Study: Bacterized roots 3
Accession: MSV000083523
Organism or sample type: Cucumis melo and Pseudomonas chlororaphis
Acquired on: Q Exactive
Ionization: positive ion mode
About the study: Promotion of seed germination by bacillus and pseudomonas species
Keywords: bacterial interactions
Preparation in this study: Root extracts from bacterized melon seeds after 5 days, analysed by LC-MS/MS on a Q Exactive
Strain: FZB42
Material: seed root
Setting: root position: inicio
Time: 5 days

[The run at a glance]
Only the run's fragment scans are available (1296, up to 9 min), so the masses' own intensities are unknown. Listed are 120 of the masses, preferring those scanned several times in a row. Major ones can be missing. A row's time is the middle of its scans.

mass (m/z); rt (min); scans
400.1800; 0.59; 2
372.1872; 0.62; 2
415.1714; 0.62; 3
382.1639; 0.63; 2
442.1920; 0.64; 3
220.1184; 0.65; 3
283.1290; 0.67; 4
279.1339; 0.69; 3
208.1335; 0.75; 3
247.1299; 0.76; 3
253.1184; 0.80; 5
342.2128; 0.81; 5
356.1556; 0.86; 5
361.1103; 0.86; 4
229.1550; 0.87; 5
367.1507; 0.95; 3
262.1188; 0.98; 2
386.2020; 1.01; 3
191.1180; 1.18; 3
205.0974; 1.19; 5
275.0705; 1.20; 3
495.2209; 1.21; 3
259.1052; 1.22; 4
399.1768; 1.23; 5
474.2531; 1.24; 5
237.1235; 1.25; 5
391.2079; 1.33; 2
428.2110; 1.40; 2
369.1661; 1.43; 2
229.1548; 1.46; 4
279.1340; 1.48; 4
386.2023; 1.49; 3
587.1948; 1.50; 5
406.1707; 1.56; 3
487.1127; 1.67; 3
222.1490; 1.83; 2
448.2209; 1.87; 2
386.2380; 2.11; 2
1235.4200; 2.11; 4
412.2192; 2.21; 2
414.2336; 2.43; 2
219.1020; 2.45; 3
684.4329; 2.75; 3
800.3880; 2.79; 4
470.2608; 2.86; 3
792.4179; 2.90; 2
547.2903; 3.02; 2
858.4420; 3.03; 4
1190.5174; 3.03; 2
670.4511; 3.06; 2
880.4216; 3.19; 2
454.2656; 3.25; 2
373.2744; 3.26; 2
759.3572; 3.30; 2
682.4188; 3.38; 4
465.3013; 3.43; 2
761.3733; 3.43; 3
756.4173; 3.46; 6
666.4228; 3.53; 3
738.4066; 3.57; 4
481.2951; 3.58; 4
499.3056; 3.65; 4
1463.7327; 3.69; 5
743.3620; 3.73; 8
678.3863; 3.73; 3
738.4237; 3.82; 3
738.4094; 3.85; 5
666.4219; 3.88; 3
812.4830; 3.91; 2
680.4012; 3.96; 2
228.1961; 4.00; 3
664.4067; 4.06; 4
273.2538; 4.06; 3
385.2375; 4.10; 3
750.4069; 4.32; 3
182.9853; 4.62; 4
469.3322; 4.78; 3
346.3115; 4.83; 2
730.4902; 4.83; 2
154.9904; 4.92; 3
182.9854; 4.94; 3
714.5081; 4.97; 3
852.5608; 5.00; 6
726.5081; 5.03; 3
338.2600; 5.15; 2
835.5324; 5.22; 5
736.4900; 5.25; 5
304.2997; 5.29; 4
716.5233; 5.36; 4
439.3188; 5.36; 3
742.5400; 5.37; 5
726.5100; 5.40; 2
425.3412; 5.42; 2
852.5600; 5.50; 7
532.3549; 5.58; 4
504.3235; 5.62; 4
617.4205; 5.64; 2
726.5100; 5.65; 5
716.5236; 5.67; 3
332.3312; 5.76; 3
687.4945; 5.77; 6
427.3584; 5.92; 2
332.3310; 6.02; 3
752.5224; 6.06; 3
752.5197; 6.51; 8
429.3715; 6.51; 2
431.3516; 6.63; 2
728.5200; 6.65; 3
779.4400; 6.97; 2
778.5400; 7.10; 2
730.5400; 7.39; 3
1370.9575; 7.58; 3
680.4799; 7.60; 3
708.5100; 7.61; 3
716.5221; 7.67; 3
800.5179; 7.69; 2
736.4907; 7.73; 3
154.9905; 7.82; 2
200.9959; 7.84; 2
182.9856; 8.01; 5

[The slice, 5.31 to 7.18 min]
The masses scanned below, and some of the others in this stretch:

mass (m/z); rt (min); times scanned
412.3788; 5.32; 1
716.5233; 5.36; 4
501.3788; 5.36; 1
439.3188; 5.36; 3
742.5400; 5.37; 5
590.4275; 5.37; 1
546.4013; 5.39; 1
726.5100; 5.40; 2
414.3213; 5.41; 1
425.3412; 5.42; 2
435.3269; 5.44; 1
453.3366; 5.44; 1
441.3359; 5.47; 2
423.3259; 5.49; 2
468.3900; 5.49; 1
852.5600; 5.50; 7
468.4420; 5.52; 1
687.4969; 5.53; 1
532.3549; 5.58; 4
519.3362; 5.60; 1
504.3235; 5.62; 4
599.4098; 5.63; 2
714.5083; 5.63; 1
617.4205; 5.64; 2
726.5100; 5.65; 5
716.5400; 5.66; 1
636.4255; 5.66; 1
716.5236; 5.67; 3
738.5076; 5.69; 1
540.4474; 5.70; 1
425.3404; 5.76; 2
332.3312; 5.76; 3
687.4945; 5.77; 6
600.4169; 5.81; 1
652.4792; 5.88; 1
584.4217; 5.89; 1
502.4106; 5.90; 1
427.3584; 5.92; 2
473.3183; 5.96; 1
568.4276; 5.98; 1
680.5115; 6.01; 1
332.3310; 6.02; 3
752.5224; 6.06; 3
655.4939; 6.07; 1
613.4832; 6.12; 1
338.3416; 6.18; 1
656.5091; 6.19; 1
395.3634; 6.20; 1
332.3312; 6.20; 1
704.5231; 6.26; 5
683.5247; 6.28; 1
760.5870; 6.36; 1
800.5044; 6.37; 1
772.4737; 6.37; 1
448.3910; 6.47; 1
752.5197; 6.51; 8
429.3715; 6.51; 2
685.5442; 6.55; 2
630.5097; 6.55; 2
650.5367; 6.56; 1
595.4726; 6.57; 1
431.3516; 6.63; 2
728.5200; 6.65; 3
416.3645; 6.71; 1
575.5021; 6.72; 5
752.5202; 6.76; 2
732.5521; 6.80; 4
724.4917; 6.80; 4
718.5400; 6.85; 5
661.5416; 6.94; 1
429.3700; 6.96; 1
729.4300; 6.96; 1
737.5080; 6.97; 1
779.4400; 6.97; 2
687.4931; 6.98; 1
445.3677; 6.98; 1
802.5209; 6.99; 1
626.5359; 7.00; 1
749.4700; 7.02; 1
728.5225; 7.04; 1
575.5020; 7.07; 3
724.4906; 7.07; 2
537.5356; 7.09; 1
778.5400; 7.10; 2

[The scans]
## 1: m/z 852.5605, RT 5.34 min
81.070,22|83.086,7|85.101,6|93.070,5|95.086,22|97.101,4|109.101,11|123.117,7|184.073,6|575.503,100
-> [M+NH4]+ of PI 34:2, C43H79O13P (rule-based lipid annotation).
Annotated peaks: m/z 81.070 C6H9+ | m/z 83.086 C6H11+ | m/z 85.101 C6H13+ | m/z 93.070 C7H9+ | m/z 95.086 C7H11+ | m/z 97.101 C7H13+ | m/z 109.101 C8H13+ | m/z 123.117 C9H15+ | m/z 575.503 C37H67O4+

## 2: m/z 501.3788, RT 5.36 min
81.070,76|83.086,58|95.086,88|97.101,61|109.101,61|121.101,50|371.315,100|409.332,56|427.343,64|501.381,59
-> Ion C28H53O7+; neutral C28H52O7, RDBE 3; structure open.
Annotated peaks: m/z 81.070 C6H9+ | m/z 83.086 C6H11+ | m/z 95.086 C7H11+ | m/z 97.101 C7H13+ | m/z 109.101 C8H13+ | m/z 121.101 C9H13+ | m/z 371.315 C22H43O4+ (loss of C6H10O3) | m/z 409.332 C25H45O4+ (loss of C3H8O3) | m/z 427.343 C25H47O5+ (loss of C3H6O2) | m/z 501.381 C28H53O7+ (precursor)

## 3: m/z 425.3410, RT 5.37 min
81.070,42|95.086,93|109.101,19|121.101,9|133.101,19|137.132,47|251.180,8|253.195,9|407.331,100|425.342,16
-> Ion formula C29H45O2+; adduct and structure open. Confidence 0.97. Likely class: Steroids and steroid derivatives.
Annotated peaks: m/z 81.070 C6H9+ | m/z 95.086 C7H11+ | m/z 109.101 C8H13+ | m/z 121.101 C9H13+ | m/z 133.101 C10H13+ | m/z 137.132 C10H17+ | m/z 251.180 C19H23+ (loss of C10H22O2) | m/z 253.195 C19H25+ (loss of C10H20O2) | m/z 407.331 C29H43O+ (loss of H2O) | m/z 425.342 C29H45O2+ (precursor)

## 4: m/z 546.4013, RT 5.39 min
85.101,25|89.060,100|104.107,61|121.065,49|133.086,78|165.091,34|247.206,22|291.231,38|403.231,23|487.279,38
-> Ion formula C29H56NO8+; adduct and structure open. Confidence 1.00. Likely class: Phenol ethers.
Annotated peaks: m/z 85.101 C6H13+ | m/z 121.065 C8H9O+ | m/z 165.091 C10H13O2+ | m/z 247.206 C17H27O+ | m/z 291.231 C19H31O2+ | m/z 403.231 C20H35O8+ (loss of C9H21N)

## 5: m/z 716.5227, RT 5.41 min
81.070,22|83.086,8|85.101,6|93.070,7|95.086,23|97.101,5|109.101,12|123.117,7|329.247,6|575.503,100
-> PE 34:2, C39H74NO8P, [M+H]+; phosphatidylethanolamine by its class-specific fragments.
Annotated peaks: m/z 81.070 C6H9+ | m/z 83.086 C6H11+ | m/z 85.101 C6H13+ | m/z 93.070 C7H9+ | m/z 95.086 C7H11+ | m/z 97.101 C7H13+ | m/z 109.101 C8H13+ | m/z 123.117 C9H15+ | m/z 329.247 C22H33O2+ | m/z 575.503 C37H67O4+ (loss of C2H8NO4P)

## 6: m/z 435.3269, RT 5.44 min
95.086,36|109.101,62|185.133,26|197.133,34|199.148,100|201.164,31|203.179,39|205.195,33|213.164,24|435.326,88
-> Ion formula C30H43O2+; adduct and structure open. Confidence 0.99.
Annotated peaks: m/z 95.086 C7H11+ | m/z 109.101 C8H13+ | m/z 185.133 C14H17+ | m/z 197.133 C15H17+ | m/z 199.148 C15H19+ | m/z 201.164 C15H21+ | m/z 203.179 C15H23+ | m/z 205.195 C15H25+ | m/z 213.164 C16H21+ | m/z 435.326 C30H43O2+ (precursor)

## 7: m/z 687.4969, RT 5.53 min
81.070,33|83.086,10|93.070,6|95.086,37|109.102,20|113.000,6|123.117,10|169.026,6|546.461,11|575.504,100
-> C38H72O8P+; most likely C38H71O8P as [M+H]+. No structure assigned. Confidence 0.99. Likely class: Glycerophospholipids.
Annotated peaks: m/z 81.070 C6H9+ | m/z 83.086 C6H11+ | m/z 93.070 C7H9+ | m/z 95.086 C7H11+ | m/z 109.102 C8H13+ | m/z 113.000 CH6O4P+ | m/z 123.117 C9H15+ | m/z 169.026 C4H10O5P+ | m/z 575.504 C37H67O4+ (loss of CH5O4P)

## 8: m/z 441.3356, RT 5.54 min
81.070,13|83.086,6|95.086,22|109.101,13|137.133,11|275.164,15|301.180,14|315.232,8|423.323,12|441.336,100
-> Tentative composition C29H45O3+. Another ion of the same compound would help confirm this. Confidence 0.64.
Annotated peaks: m/z 81.070 C6H9+ | m/z 83.086 C6H11+ | m/z 95.086 C7H11+ | m/z 109.101 C8H13+ | m/z 137.133 C10H17+ | m/z 275.164 C17H23O3+ (loss of C12H22) | m/z 301.180 C19H25O3+ (loss of C10H20) | m/z 315.232 C21H31O2+ (loss of C8H14O) | m/z 441.336 C29H45O3+ (precursor)

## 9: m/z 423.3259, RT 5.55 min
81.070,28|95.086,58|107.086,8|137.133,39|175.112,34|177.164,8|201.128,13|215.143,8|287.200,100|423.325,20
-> Ion formula C29H43O2+; adduct and structure open. Confidence 1.00.
Annotated peaks: m/z 81.070 C6H9+ | m/z 95.086 C7H11+ | m/z 107.086 C8H11+ | m/z 137.133 C10H17+ | m/z 175.112 C12H15O+ | m/z 177.164 C13H21+ | m/z 201.128 C14H17O+ | m/z 215.143 C15H19O+ | m/z 287.200 C19H27O2+ (loss of C10H16) | m/z 423.325 C29H43O2+ (precursor)

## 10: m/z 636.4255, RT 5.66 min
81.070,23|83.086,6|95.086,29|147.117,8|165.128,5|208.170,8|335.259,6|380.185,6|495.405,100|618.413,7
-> Ion formula C32H63NO9P+; adduct and structure open. Confidence 0.98.
Annotated peaks: m/z 81.070 C6H9+ | m/z 83.086 C6H11+ | m/z 95.086 C7H11+ | m/z 147.117 C11H15+ | m/z 165.128 C11H17O+ | m/z 208.170 C13H22NO+ | m/z 335.259 C21H35O3+ | m/z 495.405 C30H55O5+ (loss of C2H8NO4P) | m/z 618.413 C32H61NO8P+ (loss of H2O)

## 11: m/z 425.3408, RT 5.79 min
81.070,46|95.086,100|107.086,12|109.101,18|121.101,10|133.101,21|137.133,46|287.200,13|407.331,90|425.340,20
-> Ion formula C29H45O2+; adduct and structure open. Confidence 0.97. Likely class: Steroids and steroid derivatives.
Annotated peaks: m/z 81.070 C6H9+ | m/z 95.086 C7H11+ | m/z 107.086 C8H11+ | m/z 109.101 C8H13+ | m/z 121.101 C9H13+ | m/z 133.101 C10H13+ | m/z 137.133 C10H17+ | m/z 287.200 C19H27O2+ (loss of C10H18) | m/z 407.331 C29H43O+ (loss of H2O) | m/z 425.340 C29H45O2+ (precursor)

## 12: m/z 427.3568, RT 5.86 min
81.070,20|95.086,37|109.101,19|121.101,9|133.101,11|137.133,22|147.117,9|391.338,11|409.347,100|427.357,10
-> Ion formula C29H47O2+; adduct and structure open. Confidence 0.99. Likely class: Steroids and steroid derivatives.
Annotated peaks: m/z 81.070 C6H9+ | m/z 95.086 C7H11+ | m/z 109.101 C8H13+ | m/z 121.101 C9H13+ | m/z 133.101 C10H13+ | m/z 137.133 C10H17+ | m/z 147.117 C11H15+ | m/z 409.347 C29H45O+ (loss of H2O) | m/z 427.357 C29H47O2+ (precursor)

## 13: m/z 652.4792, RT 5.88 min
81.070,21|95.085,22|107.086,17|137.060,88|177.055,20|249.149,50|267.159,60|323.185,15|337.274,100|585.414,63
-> C37H66NO8+; most likely C37H62O8 as [M+NH4]+. No structure assigned. Confidence 0.95.
Annotated peaks: m/z 81.070 C6H9+ | m/z 95.085 C7H11+ | m/z 107.086 C8H11+ | m/z 137.060 C8H9O2+ | m/z 177.055 C10H9O3+ | m/z 249.149 C15H21O3+ | m/z 267.159 C15H23O4+ | m/z 323.185 C18H27O5+ | m/z 337.274 C21H37O3+ | m/z 585.414 C36H57O6+

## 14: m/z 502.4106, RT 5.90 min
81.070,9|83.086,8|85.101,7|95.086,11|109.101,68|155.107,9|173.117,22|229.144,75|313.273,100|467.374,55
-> Ion formula C28H56NO6+; adduct and structure open. Confidence 1.00.
Annotated peaks: m/z 81.070 C6H9+ | m/z 83.086 C6H11+ | m/z 85.101 C6H13+ | m/z 95.086 C7H11+ | m/z 109.101 C8H13+ | m/z 155.107 C9H15O2+ | m/z 173.117 C9H17O3+ | m/z 229.144 C12H21O4+ | m/z 313.273 C19H37O3+ (loss of C9H19NO3) | m/z 467.374 C28H51O5+ (loss of H2O + NH3)

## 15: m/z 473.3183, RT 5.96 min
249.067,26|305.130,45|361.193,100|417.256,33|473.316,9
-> C29H46O3P+; most likely C29H45O3P as [M+H]+. No structure assigned. Confidence 0.92. Likely class: Benzene and substituted derivatives.
Annotated peaks: m/z 249.067 C13H14O3P+ | m/z 305.130 C17H22O3P+ (loss of C12H24) | m/z 361.193 C21H30O3P+ (loss of C8H16) | m/z 417.256 C25H38O3P+ (loss of C4H8) | m/z 473.316 C29H46O3P+ (precursor)
Candidates for C29H45O3P [M+H]+, with the chance of each: 0.25 CC(C)(C)c1ccc(OP(C)(=O)Oc2ccc(C(C)(C)C)cc2C(C)(C)C)c(C(C)(C)C)c1 | 0.14 bis(2,4-ditert-butylphenyl) methyl phosphite, COP(Oc1ccc(C(C)(C)C)cc1C(C)(C)C)Oc1ccc(C(C)(C)C)cc1C(C)(C)C | 0.11 Cc1cc(C(C)(C)C)c(OP(O)Oc2ccc(C(C)(C)C)cc2C(C)(C)C)c(C(C)(C)C)c1 | 0.50 other

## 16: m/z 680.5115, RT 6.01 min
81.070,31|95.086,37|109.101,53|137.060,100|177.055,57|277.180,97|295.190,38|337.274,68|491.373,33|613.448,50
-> C39H70NO8+; most likely C39H66O8 as [M+NH4]+. No structure assigned. Confidence 0.94.
Annotated peaks: m/z 81.070 C6H9+ | m/z 95.086 C7H11+ | m/z 109.101 C8H13+ | m/z 137.060 C8H9O2+ | m/z 177.055 C10H9O3+ | m/z 277.180 C17H25O3+ | m/z 295.190 C17H27O4+ | m/z 337.274 C21H37O3+ | m/z 491.373 C30H51O5+ (loss of C9H19NO3) | m/z 613.448 C38H61O6+

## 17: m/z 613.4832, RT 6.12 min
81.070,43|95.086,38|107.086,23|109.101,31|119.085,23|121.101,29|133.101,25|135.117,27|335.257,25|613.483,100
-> C39H65O5+; most likely C39H64O5 as [M+H]+. No structure assigned. Confidence 0.95. Likely class: Glycerolipids.
Annotated peaks: m/z 81.070 C6H9+ | m/z 95.086 C7H11+ | m/z 107.086 C8H11+ | m/z 109.101 C8H13+ | m/z 119.085 C9H11+ | m/z 121.101 C9H13+ | m/z 133.101 C10H13+ | m/z 135.117 C10H15+ | m/z 335.257 C21H35O3+ | m/z 613.483 C39H65O5+ (precursor)

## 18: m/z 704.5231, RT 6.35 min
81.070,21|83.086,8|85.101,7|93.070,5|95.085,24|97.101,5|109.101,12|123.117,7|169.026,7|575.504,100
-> Ion formula C38H75NO8P+; adduct and structure open. Confidence 1.00. Likely class: Glycerophospholipids.
Annotated peaks: m/z 81.070 C6H9+ | m/z 83.086 C6H11+ | m/z 85.101 C6H13+ | m/z 93.070 C7H9+ | m/z 95.085 C7H11+ | m/z 97.101 C7H13+ | m/z 109.101 C8H13+ | m/z 123.117 C9H15+ | m/z 169.026 C4H10O5P+ | m/z 575.504 C37H67O4+

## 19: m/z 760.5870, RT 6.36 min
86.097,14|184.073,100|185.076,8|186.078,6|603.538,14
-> phosphatidylcholine; PC 34:1; C42H82NO8P; [M+H]+.
Annotated peaks: m/z 86.097 C5H12N+ | m/z 184.073 C5H15NO4P+

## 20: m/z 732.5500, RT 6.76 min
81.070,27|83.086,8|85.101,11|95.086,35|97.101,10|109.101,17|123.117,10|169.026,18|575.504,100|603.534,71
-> Fragments with one fitting formula: 123.117 C9H15+, 109.101 C8H13+, 97.101 C7H13+, 95.086 C7H11+, 85.101 C6H13+, 83.086 C6H11+, 81.070 C6H9+. Formula: undetermined. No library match.

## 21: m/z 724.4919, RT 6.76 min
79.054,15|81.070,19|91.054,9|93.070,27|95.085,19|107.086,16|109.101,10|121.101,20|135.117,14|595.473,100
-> Tentative composition C40H71NO8P+. Confidence 0.86.
Annotated peaks: m/z 79.054 C6H7+ | m/z 81.070 C6H9+ | m/z 91.054 C7H7+ | m/z 93.070 C7H9+ | m/z 95.085 C7H11+ | m/z 107.086 C8H11+ | m/z 109.101 C8H13+ | m/z 121.101 C9H13+ | m/z 135.117 C10H15+

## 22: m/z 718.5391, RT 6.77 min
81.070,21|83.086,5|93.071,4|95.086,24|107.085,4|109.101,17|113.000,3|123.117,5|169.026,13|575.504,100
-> Tentatively 1-palmitoyl-2-linoleoyl-glycero-3-phosphoethanol, CCCCCC=CCC=CCCCCCCCC(=O)OC(COC(=O)CCCCCCCCCCCCCCC)COP(=O)(O)OCC or a related isomer (C39H73O8P, [M+NH4]+). Confidence 0.65.
Annotated peaks: m/z 81.070 C6H9+ | m/z 83.086 C6H11+ | m/z 95.086 C7H11+ | m/z 109.101 C8H13+ | m/z 123.117 C9H15+ | m/z 169.026 C4H10O5P+ | m/z 575.504 C37H67O4+

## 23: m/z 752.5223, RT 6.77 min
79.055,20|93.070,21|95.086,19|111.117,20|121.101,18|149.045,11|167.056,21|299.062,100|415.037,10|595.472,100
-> C42H75NO8P+; most likely C42H71O8P as [M+NH4]+. No structure assigned. Confidence 0.76. Likely class: Glycerophospholipids.
Annotated peaks: m/z 79.055 C6H7+ | m/z 93.070 C7H9+ | m/z 95.086 C7H11+ | m/z 111.117 C8H15+ | m/z 121.101 C9H13+ | m/z 149.045 C5H9O5+
Candidates for C42H71O8P [M+NH4]+, with the chance of each: 0.29 CCC=CCC=CCC=CCCCCCCCC(=O)OCC(COP(=O)(O)OCCC)OC(=O)CCCCCCCC=CCC=CCC=CCC | 0.10 CCC=CCC=CCC=CCC=CCCCCCCC(=O)OC(COC(=O)CCCCCCCC=CCC=CCCCCC)COP(=O)(O)OC | 0.08 CCC=CCC=CCC=CCC=CCCCCCCC(=O)OC(COC(=O)CCCCCCCC=CCC=CCCCC)COP(=O)(O)OCC | 0.08 CCC=CCC=CCC=CCCCCCCCCCC(=O)OC(COC(=O)CCCCCCCC=CCC=CCC=CCC)COP(=O)(O)OC | 0.45 other

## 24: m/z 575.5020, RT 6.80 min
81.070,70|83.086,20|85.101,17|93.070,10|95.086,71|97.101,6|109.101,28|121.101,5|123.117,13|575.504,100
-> Formula candidates: C37H67O4+, score 0.50. If C37H67O4+: assigned product ions: 123.117 C9H15+, 121.101 C9H13+, 109.101 C8H13+, 97.101 C7H13+, 95.086 C7H11+, 93.070 C7H9+, 85.101 C6H13+, 83.086 C6H11+, 81.070 C6H9+. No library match.

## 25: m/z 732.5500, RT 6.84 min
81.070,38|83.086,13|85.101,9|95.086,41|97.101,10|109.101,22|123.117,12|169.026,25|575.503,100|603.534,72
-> Fragments with one fitting formula: 123.117 C9H15+, 109.101 C8H13+, 97.101 C7H13+, 95.086 C7H11+, 85.101 C6H13+, 83.086 C6H11+, 81.070 C6H9+. Formula: undetermined. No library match.

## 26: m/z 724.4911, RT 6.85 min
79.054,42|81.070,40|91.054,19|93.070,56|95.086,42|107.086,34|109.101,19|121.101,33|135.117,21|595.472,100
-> Tentative composition C40H71NO8P+. Confidence 0.86.
Annotated peaks: m/z 79.054 C6H7+ | m/z 81.070 C6H9+ | m/z 91.054 C7H7+ | m/z 93.070 C7H9+ | m/z 95.086 C7H11+ | m/z 107.086 C8H11+ | m/z 109.101 C8H13+ | m/z 121.101 C9H13+ | m/z 135.117 C10H15+

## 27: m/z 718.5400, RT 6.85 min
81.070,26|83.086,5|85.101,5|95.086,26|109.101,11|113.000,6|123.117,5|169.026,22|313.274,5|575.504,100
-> Tentatively 1-palmitoyl-2-linoleoyl-glycero-3-phosphoethanol, CCCCCC=CCC=CCCCCCCCC(=O)OC(COC(=O)CCCCCCCCCCCCCCC)COP(=O)(O)OCC or a related isomer (C39H73O8P, [M+NH4]+). Confidence 0.64. Likely class: Glycerophospholipids.
Annotated peaks: m/z 81.070 C6H9+ | m/z 83.086 C6H11+ | m/z 85.101 C6H13+ | m/z 95.086 C7H11+ | m/z 109.101 C8H13+ | m/z 113.000 CH6O4P+ | m/z 123.117 C9H15+ | m/z 169.026 C4H10O5P+ | m/z 313.274 C19H37O3+ | m/z 575.504 C37H67O4+

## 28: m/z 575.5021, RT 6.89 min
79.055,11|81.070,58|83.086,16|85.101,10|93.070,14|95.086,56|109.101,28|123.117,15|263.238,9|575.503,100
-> Formula candidates: C37H67O4+, score 0.58. If C37H67O4+: assigned ions: 263.238 C18H31O+, 123.117 C9H15+, 109.101 C8H13+, 95.086 C7H11+, 93.070 C7H9+, 85.101 C6H13+, 83.086 C6H11+, 81.070 C6H9+, 79.055 C6H7+. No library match.

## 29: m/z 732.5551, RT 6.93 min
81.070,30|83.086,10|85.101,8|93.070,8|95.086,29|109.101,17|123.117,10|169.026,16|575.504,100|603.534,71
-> C40H79NO8P+; most likely C40H75O8P as [M+NH4]+. No structure assigned. Confidence 0.98. Likely class: Glycerophospholipids.
Annotated peaks: m/z 81.070 C6H9+ | m/z 83.086 C6H11+ | m/z 85.101 C6H13+ | m/z 93.070 C7H9+ | m/z 95.086 C7H11+ | m/z 109.101 C8H13+ | m/z 123.117 C9H15+ | m/z 169.026 C4H10O5P+ | m/z 575.504 C37H67O4+ | m/z 603.534 C39H71O4+

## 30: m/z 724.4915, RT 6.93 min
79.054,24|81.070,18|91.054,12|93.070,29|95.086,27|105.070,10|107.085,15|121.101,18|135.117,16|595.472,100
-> Tentative composition C40H71NO8P+. Confidence 0.86.
Annotated peaks: m/z 79.054 C6H7+ | m/z 81.070 C6H9+ | m/z 91.054 C7H7+ | m/z 93.070 C7H9+ | m/z 95.086 C7H11+ | m/z 105.070 C8H9+ | m/z 107.085 C8H11+ | m/z 121.101 C9H13+ | m/z 135.117 C10H15+

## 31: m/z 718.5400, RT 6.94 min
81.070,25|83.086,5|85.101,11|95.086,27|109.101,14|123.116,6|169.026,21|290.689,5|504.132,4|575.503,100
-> Tentatively 1-palmitoyl-2-linoleoyl-glycero-3-phosphoethanol, CCCCCC=CCC=CCCCCCCCC(=O)OC(COC(=O)CCCCCCCCCCCCCCC)COP(=O)(O)OCC or a related isomer (C39H73O8P, [M+NH4]+). Confidence 0.65.
Annotated peaks: m/z 81.070 C6H9+ | m/z 83.086 C6H11+ | m/z 85.101 C6H13+ | m/z 95.086 C7H11+ | m/z 109.101 C8H13+ | m/z 123.116 C9H15+ | m/z 169.026 C4H10O5P+ | m/z 575.503 C37H67O4+

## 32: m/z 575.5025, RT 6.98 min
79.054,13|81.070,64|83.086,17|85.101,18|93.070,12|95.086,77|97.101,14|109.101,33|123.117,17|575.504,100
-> Formula candidates: C37H67O4+, score 0.65. If C37H67O4+: fragments: 123.117 C9H15+, 109.101 C8H13+, 97.101 C7H13+, 95.086 C7H11+, 93.070 C7H9+, 85.101 C6H13+, 83.086 C6H11+, 81.070 C6H9+, 79.054 C6H7+. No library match.

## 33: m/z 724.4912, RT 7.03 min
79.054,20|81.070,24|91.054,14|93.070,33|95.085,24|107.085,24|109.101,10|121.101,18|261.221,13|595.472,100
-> Tentative composition C40H71NO8P+. Confidence 0.86.
Annotated peaks: m/z 79.054 C6H7+ | m/z 81.070 C6H9+ | m/z 91.054 C7H7+ | m/z 93.070 C7H9+ | m/z 95.085 C7H11+ | m/z 107.085 C8H11+ | m/z 109.101 C8H13+ | m/z 121.101 C9H13+ | m/z 261.221 C18H29O+

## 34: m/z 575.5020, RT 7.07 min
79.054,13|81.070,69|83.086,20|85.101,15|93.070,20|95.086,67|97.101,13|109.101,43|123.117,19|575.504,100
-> Formula candidates: C37H67O4+, score 0.55. If C37H67O4+: fragment formulas: 123.117 C9H15+, 109.101 C8H13+, 97.101 C7H13+, 95.086 C7H11+, 93.070 C7H9+, 85.101 C6H13+, 83.086 C6H11+, 81.070 C6H9+, 79.054 C6H7+. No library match.

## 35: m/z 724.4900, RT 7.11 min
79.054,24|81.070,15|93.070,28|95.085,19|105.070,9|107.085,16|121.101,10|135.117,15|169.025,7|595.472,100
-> Likely CCC=CCC=CCC=CCCCCCCCC(=O)OCC(COP(=O)(O)OC)OC(=O)CCCCCCCC=CCC=CCC=CCC or a close isomer (C40H67O8P, [M+NH4]+). Confidence 0.79.
Annotated peaks: m/z 79.054 C6H7+ | m/z 81.070 C6H9+ | m/z 93.070 C7H9+ | m/z 95.085 C7H11+ | m/z 105.070 C8H9+ | m/z 107.085 C8H11+ | m/z 121.101 C9H13+ | m/z 135.117 C10H15+ | m/z 169.025 C4H10O5P+

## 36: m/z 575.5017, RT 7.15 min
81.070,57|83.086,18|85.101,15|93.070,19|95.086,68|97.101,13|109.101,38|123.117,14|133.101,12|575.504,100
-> Fragments with one fitting formula: 133.101 C10H13+, 123.117 C9H15+, 109.101 C8H13+, 97.101 C7H13+, 95.086 C7H11+, 93.070 C7H9+, 85.101 C6H13+, 83.086 C6H11+, 81.070 C6H9+. Formula candidates: C37H67O4+, score 0.49. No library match.

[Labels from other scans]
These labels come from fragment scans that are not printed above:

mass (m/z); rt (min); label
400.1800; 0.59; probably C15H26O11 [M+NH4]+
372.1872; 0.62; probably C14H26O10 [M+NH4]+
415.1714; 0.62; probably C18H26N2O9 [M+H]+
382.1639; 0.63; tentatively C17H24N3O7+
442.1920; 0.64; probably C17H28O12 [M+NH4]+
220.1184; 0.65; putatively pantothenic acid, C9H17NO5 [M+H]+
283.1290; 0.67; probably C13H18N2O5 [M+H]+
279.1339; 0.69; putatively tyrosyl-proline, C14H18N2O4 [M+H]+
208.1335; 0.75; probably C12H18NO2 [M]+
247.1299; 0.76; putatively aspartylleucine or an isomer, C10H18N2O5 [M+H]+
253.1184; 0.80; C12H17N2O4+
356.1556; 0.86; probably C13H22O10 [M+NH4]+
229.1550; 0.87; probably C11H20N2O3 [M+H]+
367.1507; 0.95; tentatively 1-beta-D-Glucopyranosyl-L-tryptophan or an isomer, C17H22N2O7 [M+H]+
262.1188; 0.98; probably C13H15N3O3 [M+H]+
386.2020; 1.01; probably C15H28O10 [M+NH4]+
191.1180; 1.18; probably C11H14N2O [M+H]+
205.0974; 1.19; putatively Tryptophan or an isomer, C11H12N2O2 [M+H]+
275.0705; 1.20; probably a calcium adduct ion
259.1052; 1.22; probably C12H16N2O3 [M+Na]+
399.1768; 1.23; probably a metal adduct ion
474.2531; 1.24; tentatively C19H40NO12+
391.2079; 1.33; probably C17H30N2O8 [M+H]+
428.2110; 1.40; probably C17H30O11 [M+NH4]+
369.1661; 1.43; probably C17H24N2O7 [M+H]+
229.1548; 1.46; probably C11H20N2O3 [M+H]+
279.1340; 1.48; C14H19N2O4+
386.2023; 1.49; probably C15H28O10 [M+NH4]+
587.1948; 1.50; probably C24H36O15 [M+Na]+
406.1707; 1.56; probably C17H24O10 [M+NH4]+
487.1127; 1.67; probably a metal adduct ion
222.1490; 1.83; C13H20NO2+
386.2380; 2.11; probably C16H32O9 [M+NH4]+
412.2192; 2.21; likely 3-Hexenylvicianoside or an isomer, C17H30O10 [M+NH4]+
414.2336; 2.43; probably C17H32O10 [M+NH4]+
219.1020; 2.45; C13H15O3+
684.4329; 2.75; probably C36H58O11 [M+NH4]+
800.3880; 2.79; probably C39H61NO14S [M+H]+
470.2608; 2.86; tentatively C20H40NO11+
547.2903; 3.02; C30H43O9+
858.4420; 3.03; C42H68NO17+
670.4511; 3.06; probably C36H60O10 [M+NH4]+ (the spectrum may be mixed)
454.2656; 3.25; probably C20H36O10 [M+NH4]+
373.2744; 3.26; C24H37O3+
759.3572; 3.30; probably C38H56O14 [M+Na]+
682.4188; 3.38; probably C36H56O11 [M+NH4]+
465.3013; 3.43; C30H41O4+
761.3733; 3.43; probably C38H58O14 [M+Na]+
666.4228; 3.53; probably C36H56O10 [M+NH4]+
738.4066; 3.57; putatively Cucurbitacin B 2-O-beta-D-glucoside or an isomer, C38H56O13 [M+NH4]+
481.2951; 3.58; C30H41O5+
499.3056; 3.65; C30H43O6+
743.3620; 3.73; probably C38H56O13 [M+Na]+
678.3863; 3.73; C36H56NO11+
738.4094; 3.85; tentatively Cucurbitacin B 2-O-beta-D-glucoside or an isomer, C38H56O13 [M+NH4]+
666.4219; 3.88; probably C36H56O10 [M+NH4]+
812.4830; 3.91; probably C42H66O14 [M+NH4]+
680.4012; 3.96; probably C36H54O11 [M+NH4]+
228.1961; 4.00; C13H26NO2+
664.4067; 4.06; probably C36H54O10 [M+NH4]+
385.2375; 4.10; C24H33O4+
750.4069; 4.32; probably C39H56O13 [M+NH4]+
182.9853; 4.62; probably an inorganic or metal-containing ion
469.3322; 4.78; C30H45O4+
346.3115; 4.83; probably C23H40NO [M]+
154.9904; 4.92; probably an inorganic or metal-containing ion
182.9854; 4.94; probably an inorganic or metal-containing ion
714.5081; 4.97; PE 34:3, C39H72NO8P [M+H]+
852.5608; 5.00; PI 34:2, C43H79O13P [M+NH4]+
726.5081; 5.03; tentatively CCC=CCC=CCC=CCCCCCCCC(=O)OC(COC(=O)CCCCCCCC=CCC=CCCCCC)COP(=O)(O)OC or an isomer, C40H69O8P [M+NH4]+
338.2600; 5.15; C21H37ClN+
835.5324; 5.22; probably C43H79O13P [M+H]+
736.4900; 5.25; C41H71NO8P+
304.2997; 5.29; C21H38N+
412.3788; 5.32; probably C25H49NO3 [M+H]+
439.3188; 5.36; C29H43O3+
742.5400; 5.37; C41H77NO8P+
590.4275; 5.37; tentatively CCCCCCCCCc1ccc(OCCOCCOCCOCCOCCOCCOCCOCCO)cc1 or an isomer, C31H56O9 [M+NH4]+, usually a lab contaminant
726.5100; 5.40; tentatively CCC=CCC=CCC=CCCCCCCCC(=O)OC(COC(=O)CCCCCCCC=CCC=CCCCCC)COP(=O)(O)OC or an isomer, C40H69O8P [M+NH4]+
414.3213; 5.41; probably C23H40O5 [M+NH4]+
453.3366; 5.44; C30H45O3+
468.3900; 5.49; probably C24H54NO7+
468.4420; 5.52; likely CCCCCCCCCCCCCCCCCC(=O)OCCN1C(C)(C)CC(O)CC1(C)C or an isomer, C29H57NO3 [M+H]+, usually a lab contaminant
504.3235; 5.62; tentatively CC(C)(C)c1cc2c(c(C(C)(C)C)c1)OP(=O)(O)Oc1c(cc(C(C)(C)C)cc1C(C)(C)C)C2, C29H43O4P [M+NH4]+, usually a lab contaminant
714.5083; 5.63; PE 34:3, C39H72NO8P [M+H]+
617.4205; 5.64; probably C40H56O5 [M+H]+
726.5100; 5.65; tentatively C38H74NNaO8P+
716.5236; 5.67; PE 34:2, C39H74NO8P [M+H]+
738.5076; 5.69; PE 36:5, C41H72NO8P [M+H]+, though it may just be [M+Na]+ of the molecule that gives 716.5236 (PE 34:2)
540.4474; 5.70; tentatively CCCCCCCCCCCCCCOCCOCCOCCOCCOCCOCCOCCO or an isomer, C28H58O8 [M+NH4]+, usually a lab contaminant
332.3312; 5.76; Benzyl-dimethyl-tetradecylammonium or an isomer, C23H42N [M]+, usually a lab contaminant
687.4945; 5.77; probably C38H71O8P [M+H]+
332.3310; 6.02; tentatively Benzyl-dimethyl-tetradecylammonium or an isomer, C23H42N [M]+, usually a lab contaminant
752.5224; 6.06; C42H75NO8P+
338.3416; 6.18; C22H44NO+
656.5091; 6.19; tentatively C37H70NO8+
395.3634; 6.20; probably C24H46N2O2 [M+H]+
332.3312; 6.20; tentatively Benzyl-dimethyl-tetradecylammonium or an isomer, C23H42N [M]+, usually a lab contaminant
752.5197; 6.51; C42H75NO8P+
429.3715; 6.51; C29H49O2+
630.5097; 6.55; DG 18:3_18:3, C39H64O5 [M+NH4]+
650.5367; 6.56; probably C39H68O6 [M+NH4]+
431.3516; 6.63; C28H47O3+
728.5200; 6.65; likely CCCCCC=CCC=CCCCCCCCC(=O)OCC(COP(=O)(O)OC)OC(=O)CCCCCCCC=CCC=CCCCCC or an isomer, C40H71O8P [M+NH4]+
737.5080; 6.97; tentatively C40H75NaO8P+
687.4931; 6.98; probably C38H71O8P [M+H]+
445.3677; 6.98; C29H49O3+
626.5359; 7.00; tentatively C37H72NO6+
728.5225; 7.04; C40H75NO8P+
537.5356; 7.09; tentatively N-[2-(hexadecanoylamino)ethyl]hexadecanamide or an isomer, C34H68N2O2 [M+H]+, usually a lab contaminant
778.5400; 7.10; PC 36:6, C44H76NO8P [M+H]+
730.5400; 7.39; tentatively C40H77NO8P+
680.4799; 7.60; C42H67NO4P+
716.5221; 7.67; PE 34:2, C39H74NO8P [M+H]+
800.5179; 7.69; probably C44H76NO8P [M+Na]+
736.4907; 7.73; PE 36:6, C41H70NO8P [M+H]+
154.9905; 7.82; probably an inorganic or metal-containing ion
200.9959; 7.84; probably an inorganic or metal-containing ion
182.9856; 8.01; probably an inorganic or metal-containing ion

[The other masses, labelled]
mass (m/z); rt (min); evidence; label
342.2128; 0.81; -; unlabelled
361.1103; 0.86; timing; probably [M+Na]+ of the molecule that gives 356.1556 (C13H22O10)
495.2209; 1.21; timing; probably [2M+Na]+ of the molecule that gives 259.1052 (C12H16N2O3)
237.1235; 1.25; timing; probably [M+H]+ of the molecule that gives 259.1052 (C12H16N2O3)
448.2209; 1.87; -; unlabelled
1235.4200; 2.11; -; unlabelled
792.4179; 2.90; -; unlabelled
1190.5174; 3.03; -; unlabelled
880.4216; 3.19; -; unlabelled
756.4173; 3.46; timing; probably [M+NH4]+ of the molecule that gives 761.3733 (C38H58O14)
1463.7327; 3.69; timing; probably [2M+Na]+ of the molecule that gives 743.3620 (C38H56O13)
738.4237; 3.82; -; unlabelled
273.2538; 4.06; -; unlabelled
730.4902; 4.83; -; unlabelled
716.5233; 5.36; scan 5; PE 34:2, C39H74NO8P [M+H]+
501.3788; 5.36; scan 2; C28H53O7+
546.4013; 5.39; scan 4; C29H56NO8+
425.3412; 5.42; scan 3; C29H45O2+
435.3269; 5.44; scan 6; C30H43O2+
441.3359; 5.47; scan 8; tentatively C29H45O3+
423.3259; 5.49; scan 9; C29H43O2+
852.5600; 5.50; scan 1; PI 34:2, C43H79O13P [M+NH4]+
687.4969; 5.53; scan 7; probably C38H71O8P [M+H]+
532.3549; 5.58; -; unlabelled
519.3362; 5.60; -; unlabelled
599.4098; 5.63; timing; probably [M+H-H2O]+ of the molecule that gives 617.4205 (C40H56O5)
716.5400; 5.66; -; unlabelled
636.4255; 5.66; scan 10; C32H63NO9P+
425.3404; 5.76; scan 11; C29H45O2+
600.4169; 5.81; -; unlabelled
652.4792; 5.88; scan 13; probably C37H62O8 [M+NH4]+
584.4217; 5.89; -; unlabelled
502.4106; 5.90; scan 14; C28H56NO6+
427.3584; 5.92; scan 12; C29H47O2+
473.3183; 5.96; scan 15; probably C29H45O3P [M+H]+
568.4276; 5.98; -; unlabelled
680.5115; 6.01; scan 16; probably C39H66O8 [M+NH4]+
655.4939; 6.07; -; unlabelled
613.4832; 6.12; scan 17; probably C39H64O5 [M+H]+
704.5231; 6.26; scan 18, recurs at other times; C38H75NO8P+ (perhaps background, or a peak's tail)
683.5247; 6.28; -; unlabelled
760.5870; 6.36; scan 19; PC 34:1, C42H82NO8P [M+H]+
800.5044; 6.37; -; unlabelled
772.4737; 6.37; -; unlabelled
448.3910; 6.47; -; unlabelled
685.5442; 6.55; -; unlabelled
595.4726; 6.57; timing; probably [M+H-H2O]+ of the molecule that gives 630.5097 (DG 18:3_18:3)
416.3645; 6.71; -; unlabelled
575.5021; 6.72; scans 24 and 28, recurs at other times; unlabelled (perhaps background, or a peak's tail)
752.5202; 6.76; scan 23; probably C42H71O8P [M+NH4]+
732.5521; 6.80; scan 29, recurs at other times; probably C40H75O8P [M+NH4]+ (perhaps background, or a peak's tail)
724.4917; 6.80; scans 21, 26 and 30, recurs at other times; tentatively C40H71NO8P+ (perhaps background, or a peak's tail)
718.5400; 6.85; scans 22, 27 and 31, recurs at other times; tentatively 1-palmitoyl-2-linoleoyl-glycero-3-phosphoethanol or an isomer, C39H73O8P [M+NH4]+ (perhaps background, or a peak's tail)
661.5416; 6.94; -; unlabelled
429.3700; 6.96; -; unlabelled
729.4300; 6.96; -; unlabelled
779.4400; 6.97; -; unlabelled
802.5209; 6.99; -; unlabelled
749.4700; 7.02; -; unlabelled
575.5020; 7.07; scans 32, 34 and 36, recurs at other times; unlabelled (perhaps background, or a peak's tail)
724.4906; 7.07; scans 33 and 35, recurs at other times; likely CCC=CCC=CCC=CCCCCCCCC(=O)OCC(COP(=O)(O)OC)OC(=O)CCCCCCCC=CCC=CCC=CCC or an isomer, C40H67O8P [M+NH4]+ (perhaps background, or a peak's tail)
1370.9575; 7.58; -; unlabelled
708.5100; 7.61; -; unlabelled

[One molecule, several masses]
- At 0.86 min, 2 masses probably come from one molecule, C13H22O10: 356.1556 [M+NH4]+ and 361.1103 [M+Na]+.
- At 1.22 min, 3 masses probably come from one molecule, C12H16N2O3: 259.1052 [M+Na]+, 237.1235 [M+H]+ and 495.2209 [2M+Na]+.
- At 3.43 min, 2 masses probably come from one molecule, C38H58O14: 761.3733 [M+Na]+ and 756.4173 [M+NH4]+.
- At 3.73 min, 2 masses probably come from one molecule, C38H56O13: 743.3620 [M+Na]+ and 1463.7327 [2M+Na]+.
- At 5.64 min, 2 masses probably come from one molecule, C40H56O5: 617.4205 [M+H]+ and 599.4098 [M+H-H2O]+.
- At 6.55 min, 2 masses probably come from one molecule, DG 18:3_18:3 (C39H64O5): 630.5097 [M+NH4]+ and 595.4726 [M+H-H2O]+.